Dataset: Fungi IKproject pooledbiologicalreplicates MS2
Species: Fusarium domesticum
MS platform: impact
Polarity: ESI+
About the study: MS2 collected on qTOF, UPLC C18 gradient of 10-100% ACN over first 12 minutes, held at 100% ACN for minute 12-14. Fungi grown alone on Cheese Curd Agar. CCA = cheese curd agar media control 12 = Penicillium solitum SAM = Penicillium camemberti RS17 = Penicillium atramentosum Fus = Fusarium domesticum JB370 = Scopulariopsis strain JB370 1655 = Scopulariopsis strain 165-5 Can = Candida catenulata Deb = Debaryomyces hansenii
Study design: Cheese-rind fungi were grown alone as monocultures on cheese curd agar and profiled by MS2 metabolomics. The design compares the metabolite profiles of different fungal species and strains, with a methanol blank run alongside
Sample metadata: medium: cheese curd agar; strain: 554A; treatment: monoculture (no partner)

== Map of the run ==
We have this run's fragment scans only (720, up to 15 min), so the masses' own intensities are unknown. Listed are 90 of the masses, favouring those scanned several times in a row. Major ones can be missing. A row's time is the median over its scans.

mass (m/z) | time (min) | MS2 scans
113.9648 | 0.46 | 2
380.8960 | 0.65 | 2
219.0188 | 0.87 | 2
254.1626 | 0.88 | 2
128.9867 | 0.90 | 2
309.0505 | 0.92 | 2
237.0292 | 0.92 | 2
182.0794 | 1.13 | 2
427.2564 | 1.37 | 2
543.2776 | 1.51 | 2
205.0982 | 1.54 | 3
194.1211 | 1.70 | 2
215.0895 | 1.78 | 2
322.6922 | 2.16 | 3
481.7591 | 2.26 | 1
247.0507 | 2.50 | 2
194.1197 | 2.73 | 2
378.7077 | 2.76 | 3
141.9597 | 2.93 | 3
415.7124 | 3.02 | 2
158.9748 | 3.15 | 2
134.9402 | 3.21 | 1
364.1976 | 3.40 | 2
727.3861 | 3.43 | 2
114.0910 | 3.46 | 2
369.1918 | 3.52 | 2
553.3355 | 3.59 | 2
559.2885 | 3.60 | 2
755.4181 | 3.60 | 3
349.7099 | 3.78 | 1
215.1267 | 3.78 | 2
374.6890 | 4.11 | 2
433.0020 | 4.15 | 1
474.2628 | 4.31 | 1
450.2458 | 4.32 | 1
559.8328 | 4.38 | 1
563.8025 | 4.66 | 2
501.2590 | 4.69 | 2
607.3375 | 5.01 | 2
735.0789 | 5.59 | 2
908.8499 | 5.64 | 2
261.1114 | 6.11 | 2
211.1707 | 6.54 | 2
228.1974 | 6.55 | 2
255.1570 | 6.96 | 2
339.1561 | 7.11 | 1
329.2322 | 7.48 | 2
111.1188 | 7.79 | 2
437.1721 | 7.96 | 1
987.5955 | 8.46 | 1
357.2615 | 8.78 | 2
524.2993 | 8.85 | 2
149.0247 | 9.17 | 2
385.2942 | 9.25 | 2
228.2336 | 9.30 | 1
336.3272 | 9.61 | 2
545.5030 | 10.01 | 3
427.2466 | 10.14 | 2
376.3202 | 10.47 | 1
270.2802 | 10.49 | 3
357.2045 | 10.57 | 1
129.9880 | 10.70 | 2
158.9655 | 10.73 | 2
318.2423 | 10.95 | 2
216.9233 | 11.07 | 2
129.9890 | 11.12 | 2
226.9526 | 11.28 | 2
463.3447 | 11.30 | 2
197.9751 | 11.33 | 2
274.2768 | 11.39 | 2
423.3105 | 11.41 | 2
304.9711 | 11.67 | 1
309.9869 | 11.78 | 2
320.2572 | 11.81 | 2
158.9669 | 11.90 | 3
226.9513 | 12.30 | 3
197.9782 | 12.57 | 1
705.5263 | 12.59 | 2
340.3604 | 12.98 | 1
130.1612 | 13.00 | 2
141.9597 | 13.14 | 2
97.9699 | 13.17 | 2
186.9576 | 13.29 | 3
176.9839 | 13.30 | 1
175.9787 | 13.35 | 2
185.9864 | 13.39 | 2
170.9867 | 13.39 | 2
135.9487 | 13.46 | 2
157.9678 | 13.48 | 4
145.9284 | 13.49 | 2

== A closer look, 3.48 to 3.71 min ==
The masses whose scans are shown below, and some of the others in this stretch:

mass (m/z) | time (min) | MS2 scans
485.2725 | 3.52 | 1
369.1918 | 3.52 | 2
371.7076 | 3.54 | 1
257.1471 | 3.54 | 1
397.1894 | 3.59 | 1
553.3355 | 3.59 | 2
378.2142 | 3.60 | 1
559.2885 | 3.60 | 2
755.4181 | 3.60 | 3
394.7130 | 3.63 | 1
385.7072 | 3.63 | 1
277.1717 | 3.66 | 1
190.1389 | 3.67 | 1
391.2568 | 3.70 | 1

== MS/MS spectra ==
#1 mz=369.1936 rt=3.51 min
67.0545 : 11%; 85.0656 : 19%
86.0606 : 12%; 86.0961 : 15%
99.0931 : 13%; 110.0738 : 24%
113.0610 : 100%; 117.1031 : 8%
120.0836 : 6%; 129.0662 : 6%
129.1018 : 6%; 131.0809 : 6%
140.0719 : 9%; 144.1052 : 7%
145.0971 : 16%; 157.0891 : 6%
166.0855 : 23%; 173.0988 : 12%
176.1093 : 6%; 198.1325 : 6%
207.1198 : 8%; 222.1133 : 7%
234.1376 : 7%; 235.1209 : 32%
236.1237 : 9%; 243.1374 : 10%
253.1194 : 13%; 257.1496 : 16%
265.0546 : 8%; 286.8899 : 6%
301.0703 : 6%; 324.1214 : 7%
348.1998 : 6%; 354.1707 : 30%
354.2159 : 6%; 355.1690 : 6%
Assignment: Fragments with one fitting formula: 145.0971 C6H13N2O2+, 140.0719 C7H10NO2+, 131.0809 C5H11N2O2+, 117.1031 C5H13N2O+, 113.0610 C6H9O2+, 99.0931 C5H11N2+, 86.0961 C5H12N+, 86.0606 C4H8NO+, 67.0545 C5H7+. Commonly read as 86.0961 (leucine or isoleucine immonium), though other structures fit.

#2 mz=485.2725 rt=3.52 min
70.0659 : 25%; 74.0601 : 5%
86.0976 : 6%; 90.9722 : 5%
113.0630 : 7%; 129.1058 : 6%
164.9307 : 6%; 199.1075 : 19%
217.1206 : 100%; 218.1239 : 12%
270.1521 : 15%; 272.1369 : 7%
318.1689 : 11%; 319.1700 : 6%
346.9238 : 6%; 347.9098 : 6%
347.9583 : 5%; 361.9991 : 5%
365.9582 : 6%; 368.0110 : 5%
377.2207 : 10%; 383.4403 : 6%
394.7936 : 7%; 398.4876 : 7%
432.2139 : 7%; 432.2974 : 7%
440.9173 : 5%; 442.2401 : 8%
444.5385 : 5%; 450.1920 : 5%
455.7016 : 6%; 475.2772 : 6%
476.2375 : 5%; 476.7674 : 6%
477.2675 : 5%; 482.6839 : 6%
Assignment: Ion formula probably C21H37N6O7+. The call may need more than this one scan. Confidence 0.53.
Annotated peaks: m/z 70.0659 C4H8N+; m/z 74.0601 C3H8NO+; m/z 86.0976 C5H12N+; m/z 199.1075 C9H15N2O3+; m/z 272.1369 C10H18N5O4+; m/z 377.2207 C19H29N4O4+

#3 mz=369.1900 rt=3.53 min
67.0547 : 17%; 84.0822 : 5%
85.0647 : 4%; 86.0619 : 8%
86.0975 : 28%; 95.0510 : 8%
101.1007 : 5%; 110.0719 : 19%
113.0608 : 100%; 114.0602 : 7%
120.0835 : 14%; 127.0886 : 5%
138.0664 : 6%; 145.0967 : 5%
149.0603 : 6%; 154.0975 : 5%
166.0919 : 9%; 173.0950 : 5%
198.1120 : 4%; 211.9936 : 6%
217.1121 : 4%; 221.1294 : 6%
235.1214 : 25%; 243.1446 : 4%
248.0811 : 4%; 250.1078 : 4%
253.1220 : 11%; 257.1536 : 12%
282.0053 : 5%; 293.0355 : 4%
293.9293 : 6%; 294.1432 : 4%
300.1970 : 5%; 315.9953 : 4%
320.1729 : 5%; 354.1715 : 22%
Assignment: Fragments with one fitting formula: 145.0967 C6H13N2O2+, 113.0608 C6H9O2+, 86.0975 C5H12N+, 84.0822 C5H10N+, 67.0547 C5H7+. Commonly read as 86.0975 (leucine or isoleucine immonium), though other structures fit.

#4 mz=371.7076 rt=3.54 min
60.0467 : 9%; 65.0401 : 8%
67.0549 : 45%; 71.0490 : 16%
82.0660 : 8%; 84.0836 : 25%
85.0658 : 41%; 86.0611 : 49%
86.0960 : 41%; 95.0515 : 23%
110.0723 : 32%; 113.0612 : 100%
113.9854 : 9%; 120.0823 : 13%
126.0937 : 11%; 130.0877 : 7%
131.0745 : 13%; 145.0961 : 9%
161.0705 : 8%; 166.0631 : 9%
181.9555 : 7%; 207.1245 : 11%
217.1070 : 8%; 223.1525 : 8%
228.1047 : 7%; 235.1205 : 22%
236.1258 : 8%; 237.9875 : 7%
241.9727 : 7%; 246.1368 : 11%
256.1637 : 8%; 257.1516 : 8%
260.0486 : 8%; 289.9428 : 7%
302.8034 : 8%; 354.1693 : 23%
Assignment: Fragments with one fitting formula: 130.0877 C6H12NO2+, 120.0823 C8H10N+, 113.0612 C6H9O2+, 86.0960 C5H12N+, 86.0611 C4H8NO+, 85.0658 C5H9O+, 82.0660 C5H8N+, 67.0549 C5H7+. Commonly read as 86.0960 (leucine or isoleucine immonium), though other structures fit.

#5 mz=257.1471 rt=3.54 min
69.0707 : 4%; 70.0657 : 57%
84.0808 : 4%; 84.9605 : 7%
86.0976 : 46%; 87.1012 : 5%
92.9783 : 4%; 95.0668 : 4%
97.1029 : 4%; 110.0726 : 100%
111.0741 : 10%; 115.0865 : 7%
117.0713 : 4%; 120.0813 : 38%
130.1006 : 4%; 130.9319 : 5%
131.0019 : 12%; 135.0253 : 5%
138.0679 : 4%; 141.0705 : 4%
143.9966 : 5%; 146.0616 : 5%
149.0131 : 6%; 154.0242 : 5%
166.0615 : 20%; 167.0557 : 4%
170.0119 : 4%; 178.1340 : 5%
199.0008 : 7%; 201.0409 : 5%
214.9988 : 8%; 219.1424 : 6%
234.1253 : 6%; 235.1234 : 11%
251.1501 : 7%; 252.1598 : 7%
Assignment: Fragments with one fitting formula: 115.0865 C5H11N2O+, 86.0976 C5H12N+, 70.0657 C4H8N+. Commonly read as 86.0976 (leucine or isoleucine immonium), 70.0657 (proline immonium), though other structures fit.

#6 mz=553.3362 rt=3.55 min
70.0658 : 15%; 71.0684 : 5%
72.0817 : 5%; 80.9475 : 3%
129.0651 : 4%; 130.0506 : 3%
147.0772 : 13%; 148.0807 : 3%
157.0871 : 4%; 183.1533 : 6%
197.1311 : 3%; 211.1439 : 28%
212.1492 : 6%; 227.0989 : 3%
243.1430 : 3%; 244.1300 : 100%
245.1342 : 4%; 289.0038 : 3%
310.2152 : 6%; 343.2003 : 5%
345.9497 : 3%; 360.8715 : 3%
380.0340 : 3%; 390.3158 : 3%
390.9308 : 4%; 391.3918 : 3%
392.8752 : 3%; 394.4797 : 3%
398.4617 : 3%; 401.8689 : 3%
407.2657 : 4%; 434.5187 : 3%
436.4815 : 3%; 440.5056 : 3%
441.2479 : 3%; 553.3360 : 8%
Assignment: [M+H]+ of C26H44N6O7; a weak lead is CC(C)CC(N)C(=O)N1CCCC1C(=O)NC(C(=O)N1CCCC1C(=O)NC(CCC(N)=O)C(=O)O)C(C)C or something close to it. Confidence 0.50.
Annotated peaks: m/z 70.0658 C4H8N+; m/z 72.0817 C4H10N+; m/z 147.0772 C5H11N2O3+; m/z 157.0871 C8H13O3+; m/z 211.1439 C11H19N2O2+; m/z 244.1300 C10H18N3O4+; m/z 553.3360 precursor

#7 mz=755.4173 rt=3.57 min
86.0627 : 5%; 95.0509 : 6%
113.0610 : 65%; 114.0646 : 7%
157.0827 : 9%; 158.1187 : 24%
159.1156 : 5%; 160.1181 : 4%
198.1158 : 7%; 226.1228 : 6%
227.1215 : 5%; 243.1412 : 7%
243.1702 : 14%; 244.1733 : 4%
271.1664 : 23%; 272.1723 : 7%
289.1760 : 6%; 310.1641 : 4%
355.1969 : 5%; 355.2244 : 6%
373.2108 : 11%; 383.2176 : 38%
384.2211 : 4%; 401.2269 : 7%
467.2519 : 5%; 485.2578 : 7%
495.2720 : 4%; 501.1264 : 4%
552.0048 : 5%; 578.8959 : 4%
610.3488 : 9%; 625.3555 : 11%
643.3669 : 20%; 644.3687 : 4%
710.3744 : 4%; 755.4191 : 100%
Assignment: [M+H]+ of C35H58N6O12; best candidate, uncertain: CC(=CC(=O)N(O)CCCC1N=C(O)C(CCCN(O)C(=O)C=C(C)CCOC(=O)C(CCCN(O)C(=O)C=C(C)CCO)N(C)C)N=C1O)CCO. Confidence 0.63. Class: Carboxylic acids and derivatives.
Annotated peaks: m/z 113.0610 C6H9O2+; m/z 158.1187 C8H16NO2+; m/z 198.1158 C13H14N2+•; m/z 226.1228 C15H16NO+; m/z 243.1702 C12H23N2O3+; m/z 495.2720 C25H39N2O8+; m/z 501.1264 C17H21N6O12+; m/z 625.3555 C29H49N6O9+; m/z 755.4191 precursor
Chance of each structure for C35H58N6O12 [M+H]+: CC(=CC(=O)N(O)CCCC1N=C(O)C(CCCN(O)C(=O)C=C(C)CCOC(=O)C(CCCN(O)C(=O)C=C(C)CCO)N(C)C)N=C1O)CCO (0.63); other (0.37)

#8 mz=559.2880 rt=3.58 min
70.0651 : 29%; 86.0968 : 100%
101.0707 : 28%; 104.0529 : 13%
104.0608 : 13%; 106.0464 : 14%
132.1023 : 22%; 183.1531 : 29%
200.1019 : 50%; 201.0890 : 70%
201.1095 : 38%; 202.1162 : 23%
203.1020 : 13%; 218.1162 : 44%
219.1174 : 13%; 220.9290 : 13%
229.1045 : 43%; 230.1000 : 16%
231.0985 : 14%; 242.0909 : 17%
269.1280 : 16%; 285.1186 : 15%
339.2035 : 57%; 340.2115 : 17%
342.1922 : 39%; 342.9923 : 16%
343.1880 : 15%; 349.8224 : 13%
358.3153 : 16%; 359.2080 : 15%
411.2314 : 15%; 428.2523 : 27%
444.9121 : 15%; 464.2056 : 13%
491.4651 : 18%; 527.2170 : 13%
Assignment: Ion C24H43N6O7S+, likely [M+H]+ of C24H42N6O7S; structure open. Confidence 0.92. Class: Polypeptides. This scan alone may not settle the call.
Annotated peaks: m/z 70.0651 C4H8N+; m/z 86.0968 C5H12N+; m/z 101.0707 C4H9N2O+; m/z 104.0529 C4H10NS+; m/z 132.1023 C6H14NO2+; m/z 200.1019 C6H12N6O2+•; m/z 201.1095 C6H13N6O2+; m/z 339.2035 C16H27N4O4+; m/z 343.1880 C16H27N2O6+; m/z 464.2056 C17H32N6O7S+•
Chance of each structure for C24H42N6O7S [M+H]+: CCC(C)C(NC(=O)C1CCCN1C(=O)C(N)CCSC)C(=O)NC(CCC(N)=O)C(=O)NC(C)C(=O)O (0.26); CSCCC(N)C(=O)N1CCCC1C(=O)NC(CC(C)C)C(=O)NC(CCC(N)=O)C(=O)NC(C)C(=O)O (in silico) (0.04); other (0.70)

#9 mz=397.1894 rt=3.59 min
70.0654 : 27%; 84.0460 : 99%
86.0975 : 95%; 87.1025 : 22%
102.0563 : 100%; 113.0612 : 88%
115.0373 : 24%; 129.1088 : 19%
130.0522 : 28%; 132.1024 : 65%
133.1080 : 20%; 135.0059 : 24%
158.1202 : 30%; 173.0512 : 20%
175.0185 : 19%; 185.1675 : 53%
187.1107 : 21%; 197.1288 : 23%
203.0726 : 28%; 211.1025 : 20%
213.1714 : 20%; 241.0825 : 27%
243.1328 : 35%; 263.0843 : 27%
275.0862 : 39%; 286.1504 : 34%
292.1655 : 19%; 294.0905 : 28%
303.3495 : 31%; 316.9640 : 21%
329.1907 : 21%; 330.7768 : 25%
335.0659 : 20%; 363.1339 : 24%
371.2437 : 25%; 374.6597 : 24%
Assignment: Fragments with one fitting formula: 113.0612 C6H9O2+, 102.0563 C4H8NO2+, 86.0975 C5H12N+, 70.0654 C4H8N+. Commonly read as 86.0975 (leucine or isoleucine immonium), 70.0654 (proline immonium), though other structures fit.

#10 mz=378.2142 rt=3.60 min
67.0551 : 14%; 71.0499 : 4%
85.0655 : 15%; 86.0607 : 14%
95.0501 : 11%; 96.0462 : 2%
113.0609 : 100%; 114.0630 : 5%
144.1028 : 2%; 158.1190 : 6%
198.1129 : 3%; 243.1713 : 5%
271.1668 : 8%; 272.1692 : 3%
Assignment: Fragments with one fitting formula: 158.1190 C8H16NO2+, 113.0609 C6H9O2+, 95.0501 C6H7O+, 86.0607 C4H8NO+, 67.0551 C5H7+.

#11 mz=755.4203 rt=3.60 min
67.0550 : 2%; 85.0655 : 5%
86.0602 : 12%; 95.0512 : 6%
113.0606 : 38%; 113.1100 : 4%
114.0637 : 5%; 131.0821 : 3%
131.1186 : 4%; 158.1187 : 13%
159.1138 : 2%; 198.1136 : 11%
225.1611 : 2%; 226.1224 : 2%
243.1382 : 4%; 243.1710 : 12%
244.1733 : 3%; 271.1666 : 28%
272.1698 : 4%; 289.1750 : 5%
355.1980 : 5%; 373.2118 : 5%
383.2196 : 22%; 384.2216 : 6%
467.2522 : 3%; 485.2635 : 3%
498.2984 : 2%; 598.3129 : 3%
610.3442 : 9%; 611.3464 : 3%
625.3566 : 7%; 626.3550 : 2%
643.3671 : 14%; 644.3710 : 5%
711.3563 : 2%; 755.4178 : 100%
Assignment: [M+H]+ of C35H58N6O12; best candidate, uncertain: CC(=CC(=O)N(O)CCCC1N=C(O)C(CCCN(O)C(=O)C=C(C)CCOC(=O)C(CCCN(O)C(=O)C=C(C)CCO)N(C)C)N=C1O)CCO. Confidence 0.64. Class: Carboxylic acids and derivatives.
Annotated peaks: m/z 67.0550 C5H7+; m/z 85.0655 C5H9O+; m/z 86.0602 C4H8NO+; m/z 113.0606 C6H9O2+; m/z 131.0821 C5H11N2O2+; m/z 131.1186 C6H15N2O+; m/z 158.1187 C8H16NO2+; m/z 159.1138 C7H15N2O2+; m/z 198.1136 C10H16NO3+; m/z 225.1611 C12H21N2O2+; m/z 226.1224 C15H16NO+; m/z 243.1382 C16H19O2+; m/z 243.1710 C12H23N2O3+; m/z 711.3563 C32H51N6O12+ (C3H8 lost); m/z 755.4178 precursor
Chance of each structure for C35H58N6O12 [M+H]+: CC(=CC(=O)N(O)CCCC1N=C(O)C(CCCN(O)C(=O)C=C(C)CCOC(=O)C(CCCN(O)C(=O)C=C(C)CCO)N(C)C)N=C1O)CCO (0.64); other (0.36)

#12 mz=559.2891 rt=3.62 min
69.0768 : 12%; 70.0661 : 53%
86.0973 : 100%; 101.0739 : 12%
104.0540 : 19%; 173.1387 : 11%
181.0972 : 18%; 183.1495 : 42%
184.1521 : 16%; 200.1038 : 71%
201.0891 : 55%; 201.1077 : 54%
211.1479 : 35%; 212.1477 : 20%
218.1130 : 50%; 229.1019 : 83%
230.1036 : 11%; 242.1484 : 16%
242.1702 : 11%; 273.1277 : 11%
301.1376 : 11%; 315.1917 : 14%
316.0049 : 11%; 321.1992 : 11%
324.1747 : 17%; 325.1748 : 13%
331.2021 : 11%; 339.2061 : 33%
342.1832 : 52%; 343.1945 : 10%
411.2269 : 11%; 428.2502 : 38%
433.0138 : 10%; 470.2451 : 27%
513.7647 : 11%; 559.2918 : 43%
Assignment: Ion C24H43N6O7S+, likely [M+H]+ of C24H42N6O7S; structure open. Confidence 0.94. Class: Polypeptides.
Annotated peaks: m/z 70.0661 C4H8N+; m/z 86.0973 C5H12N+; m/z 104.0540 C4H10NS+; m/z 181.0972 C9H13N2O2+; m/z 183.1495 C10H19N2O+; m/z 200.1038 C8H14N3O3+; m/z 201.1077 C9H17N2OS+; m/z 211.1479 C16H19+; m/z 212.1477 C12H22NS+; m/z 242.1484 C6H20N5O5+; m/z 242.1702 C12H24N3S+; m/z 301.1376 C17H21N2OS+; m/z 324.1747 C16H26N3O2S+; m/z 331.2021 C19H27N2O3+; m/z 470.2451 C21H36N5O5S+ (C3H7NO2 lost); m/z 559.2918 precursor
Chance of each structure for C24H42N6O7S [M+H]+: CCC(C)C(NC(=O)C1CCCN1C(=O)C(N)CCSC)C(=O)NC(CCC(N)=O)C(=O)NC(C)C(=O)O (0.29); CSCCC(N)C(=O)N1CCCC1C(=O)NC(CC(C)C)C(=O)NC(CCC(N)=O)C(=O)NC(C)C(=O)O (in silico) (0.05); other (0.66)

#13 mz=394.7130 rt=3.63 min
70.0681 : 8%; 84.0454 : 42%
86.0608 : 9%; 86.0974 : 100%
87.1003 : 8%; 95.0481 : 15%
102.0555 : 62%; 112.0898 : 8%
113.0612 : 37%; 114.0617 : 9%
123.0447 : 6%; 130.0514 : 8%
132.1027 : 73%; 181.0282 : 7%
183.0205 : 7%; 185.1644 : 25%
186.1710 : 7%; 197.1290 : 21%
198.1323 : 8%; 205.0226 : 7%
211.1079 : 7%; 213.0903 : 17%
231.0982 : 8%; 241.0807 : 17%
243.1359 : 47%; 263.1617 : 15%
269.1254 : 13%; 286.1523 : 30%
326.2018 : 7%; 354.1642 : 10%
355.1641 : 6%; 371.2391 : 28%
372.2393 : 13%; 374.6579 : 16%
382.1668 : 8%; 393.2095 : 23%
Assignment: Fragments with one fitting formula: 113.0612 C6H9O2+, 102.0555 C4H8NO2+, 86.0974 C5H12N+, 86.0608 C4H8NO+, 84.0454 C4H6NO+. Commonly read as 86.0974 (leucine or isoleucine immonium), 84.0454 (glutamate or glutamine fragment), though other structures fit.

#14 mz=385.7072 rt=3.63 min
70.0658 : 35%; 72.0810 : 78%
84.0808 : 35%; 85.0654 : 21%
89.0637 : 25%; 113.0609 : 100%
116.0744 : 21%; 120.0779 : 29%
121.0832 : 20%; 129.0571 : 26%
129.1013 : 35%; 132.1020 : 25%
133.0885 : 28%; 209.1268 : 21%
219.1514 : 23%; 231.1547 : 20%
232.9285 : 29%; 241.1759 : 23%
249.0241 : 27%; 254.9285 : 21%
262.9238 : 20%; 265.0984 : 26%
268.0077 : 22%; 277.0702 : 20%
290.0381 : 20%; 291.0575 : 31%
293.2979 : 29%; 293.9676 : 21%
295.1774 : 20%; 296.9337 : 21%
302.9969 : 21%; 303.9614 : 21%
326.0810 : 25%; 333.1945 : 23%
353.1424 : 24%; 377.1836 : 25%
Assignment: Fragments with one fitting formula: 113.0609 C6H9O2+, 84.0808 C5H10N+, 72.0810 C4H10N+, 70.0658 C4H8N+. Commonly read as 84.0808 (lysine or pipecolate immonium), 70.0658 (proline immonium), though other structures fit.

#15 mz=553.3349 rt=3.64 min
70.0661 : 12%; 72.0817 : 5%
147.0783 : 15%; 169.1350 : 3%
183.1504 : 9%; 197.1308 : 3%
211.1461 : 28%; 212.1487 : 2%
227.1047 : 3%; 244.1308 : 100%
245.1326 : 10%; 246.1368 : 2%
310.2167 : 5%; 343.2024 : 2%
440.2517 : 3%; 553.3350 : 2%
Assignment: [M+H]+ of C26H44N6O7; a weak lead is CC(C)CC(N)C(=O)N1CCCC1C(=O)NC(C(=O)N1CCCC1C(=O)NC(CCC(N)=O)C(=O)O)C(C)C or something close to it. Confidence 0.54.
Annotated peaks: m/z 70.0661 C4H8N+; m/z 72.0817 C4H10N+; m/z 183.1504 C10H19N2O+; m/z 211.1461 C11H19N2O2+; m/z 244.1308 C10H18N3O4+; m/z 310.2167 C21H28NO+; m/z 553.3350 precursor

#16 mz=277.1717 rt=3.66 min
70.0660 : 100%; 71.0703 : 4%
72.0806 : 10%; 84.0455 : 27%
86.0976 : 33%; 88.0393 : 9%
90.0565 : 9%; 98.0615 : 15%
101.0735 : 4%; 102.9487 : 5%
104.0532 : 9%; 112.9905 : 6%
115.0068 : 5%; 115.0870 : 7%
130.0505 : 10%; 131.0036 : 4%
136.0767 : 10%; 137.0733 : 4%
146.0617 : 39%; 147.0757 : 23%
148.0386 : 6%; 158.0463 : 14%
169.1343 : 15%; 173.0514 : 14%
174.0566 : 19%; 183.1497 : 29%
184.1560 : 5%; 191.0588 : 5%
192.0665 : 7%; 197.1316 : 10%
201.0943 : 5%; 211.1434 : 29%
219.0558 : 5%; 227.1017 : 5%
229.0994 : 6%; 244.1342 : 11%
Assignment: Fragments with one fitting formula: 115.0870 C5H11N2O+, 98.0615 C5H8NO+, 90.0565 C3H8NO2+, 86.0976 C5H12N+, 84.0455 C4H6NO+, 72.0806 C4H10N+, 70.0660 C4H8N+. Commonly read as 86.0976 (leucine or isoleucine immonium), 84.0455 (glutamate or glutamine fragment), 70.0660 (proline immonium), though other structures fit.

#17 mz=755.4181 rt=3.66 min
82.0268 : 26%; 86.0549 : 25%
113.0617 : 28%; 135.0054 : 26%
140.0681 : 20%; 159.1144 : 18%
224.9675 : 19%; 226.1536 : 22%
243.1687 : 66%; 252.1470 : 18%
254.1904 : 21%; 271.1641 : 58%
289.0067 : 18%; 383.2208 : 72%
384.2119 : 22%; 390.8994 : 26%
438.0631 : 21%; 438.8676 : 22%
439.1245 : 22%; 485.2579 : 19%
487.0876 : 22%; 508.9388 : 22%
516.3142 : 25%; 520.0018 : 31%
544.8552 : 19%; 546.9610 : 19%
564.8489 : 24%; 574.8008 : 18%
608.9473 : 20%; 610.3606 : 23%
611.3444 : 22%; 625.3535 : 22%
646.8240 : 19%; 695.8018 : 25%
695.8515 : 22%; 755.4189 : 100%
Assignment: Likely CC(=CC(=O)N(O)CCCC1N=C(O)C(CCCN(O)C(=O)C=C(C)CCOC(=O)C(CCCN(O)C(=O)C=C(C)CCO)N(C)C)N=C1O)CCO (C35H58N6O12, [M+H]+). Confidence 0.72.
Annotated peaks: m/z 159.1144 C7H15N2O2+; m/z 226.1536 C9H18N6O+•; m/z 254.1904 C18H24N+; m/z 289.0067 C7H5N4O9+; m/z 755.4189 precursor
Chance of each structure for C35H58N6O12 [M+H]+: CC(=CC(=O)N(O)CCCC1N=C(O)C(CCCN(O)C(=O)C=C(C)CCOC(=O)C(CCCN(O)C(=O)C=C(C)CCO)N(C)C)N=C1O)CCO (0.72); other (0.28)

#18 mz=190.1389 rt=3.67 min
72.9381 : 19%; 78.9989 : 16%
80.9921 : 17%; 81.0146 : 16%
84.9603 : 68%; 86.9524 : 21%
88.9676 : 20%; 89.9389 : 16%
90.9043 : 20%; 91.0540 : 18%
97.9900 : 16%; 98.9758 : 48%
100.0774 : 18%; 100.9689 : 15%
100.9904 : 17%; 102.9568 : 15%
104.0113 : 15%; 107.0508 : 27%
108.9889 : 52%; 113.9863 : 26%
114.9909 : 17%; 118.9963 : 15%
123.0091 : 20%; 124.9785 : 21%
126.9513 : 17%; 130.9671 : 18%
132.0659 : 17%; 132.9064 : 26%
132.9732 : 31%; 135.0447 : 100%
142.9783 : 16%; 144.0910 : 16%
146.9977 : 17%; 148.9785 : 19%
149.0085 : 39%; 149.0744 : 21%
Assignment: Not annotated.

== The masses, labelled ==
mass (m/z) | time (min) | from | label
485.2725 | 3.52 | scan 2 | tentatively C21H37N6O7+
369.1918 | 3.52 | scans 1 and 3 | not assigned
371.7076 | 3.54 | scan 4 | not assigned
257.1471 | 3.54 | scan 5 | not assigned
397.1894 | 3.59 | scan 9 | not assigned
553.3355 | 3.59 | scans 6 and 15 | tentatively CC(C)CC(N)C(=O)N1CCCC1C(=O)NC(C(=O)N1CCCC1C(=O)NC(CCC(N)=O)C(=O)O)C(C)C or an isomer, C26H44N6O7 [M+H]+
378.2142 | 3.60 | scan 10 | not assigned
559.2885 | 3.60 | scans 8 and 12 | probably C24H42N6O7S [M+H]+
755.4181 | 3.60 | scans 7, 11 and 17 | likely CC(=CC(=O)N(O)CCCC1N=C(O)C(CCCN(O)C(=O)C=C(C)CCOC(=O)C(CCCN(O)C(=O)C=C(C)CCO)N(C)C)N=C1O)CCO, C35H58N6O12 [M+H]+
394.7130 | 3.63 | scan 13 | not assigned
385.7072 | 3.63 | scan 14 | not assigned
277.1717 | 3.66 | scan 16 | not assigned
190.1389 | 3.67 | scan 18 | not assigned
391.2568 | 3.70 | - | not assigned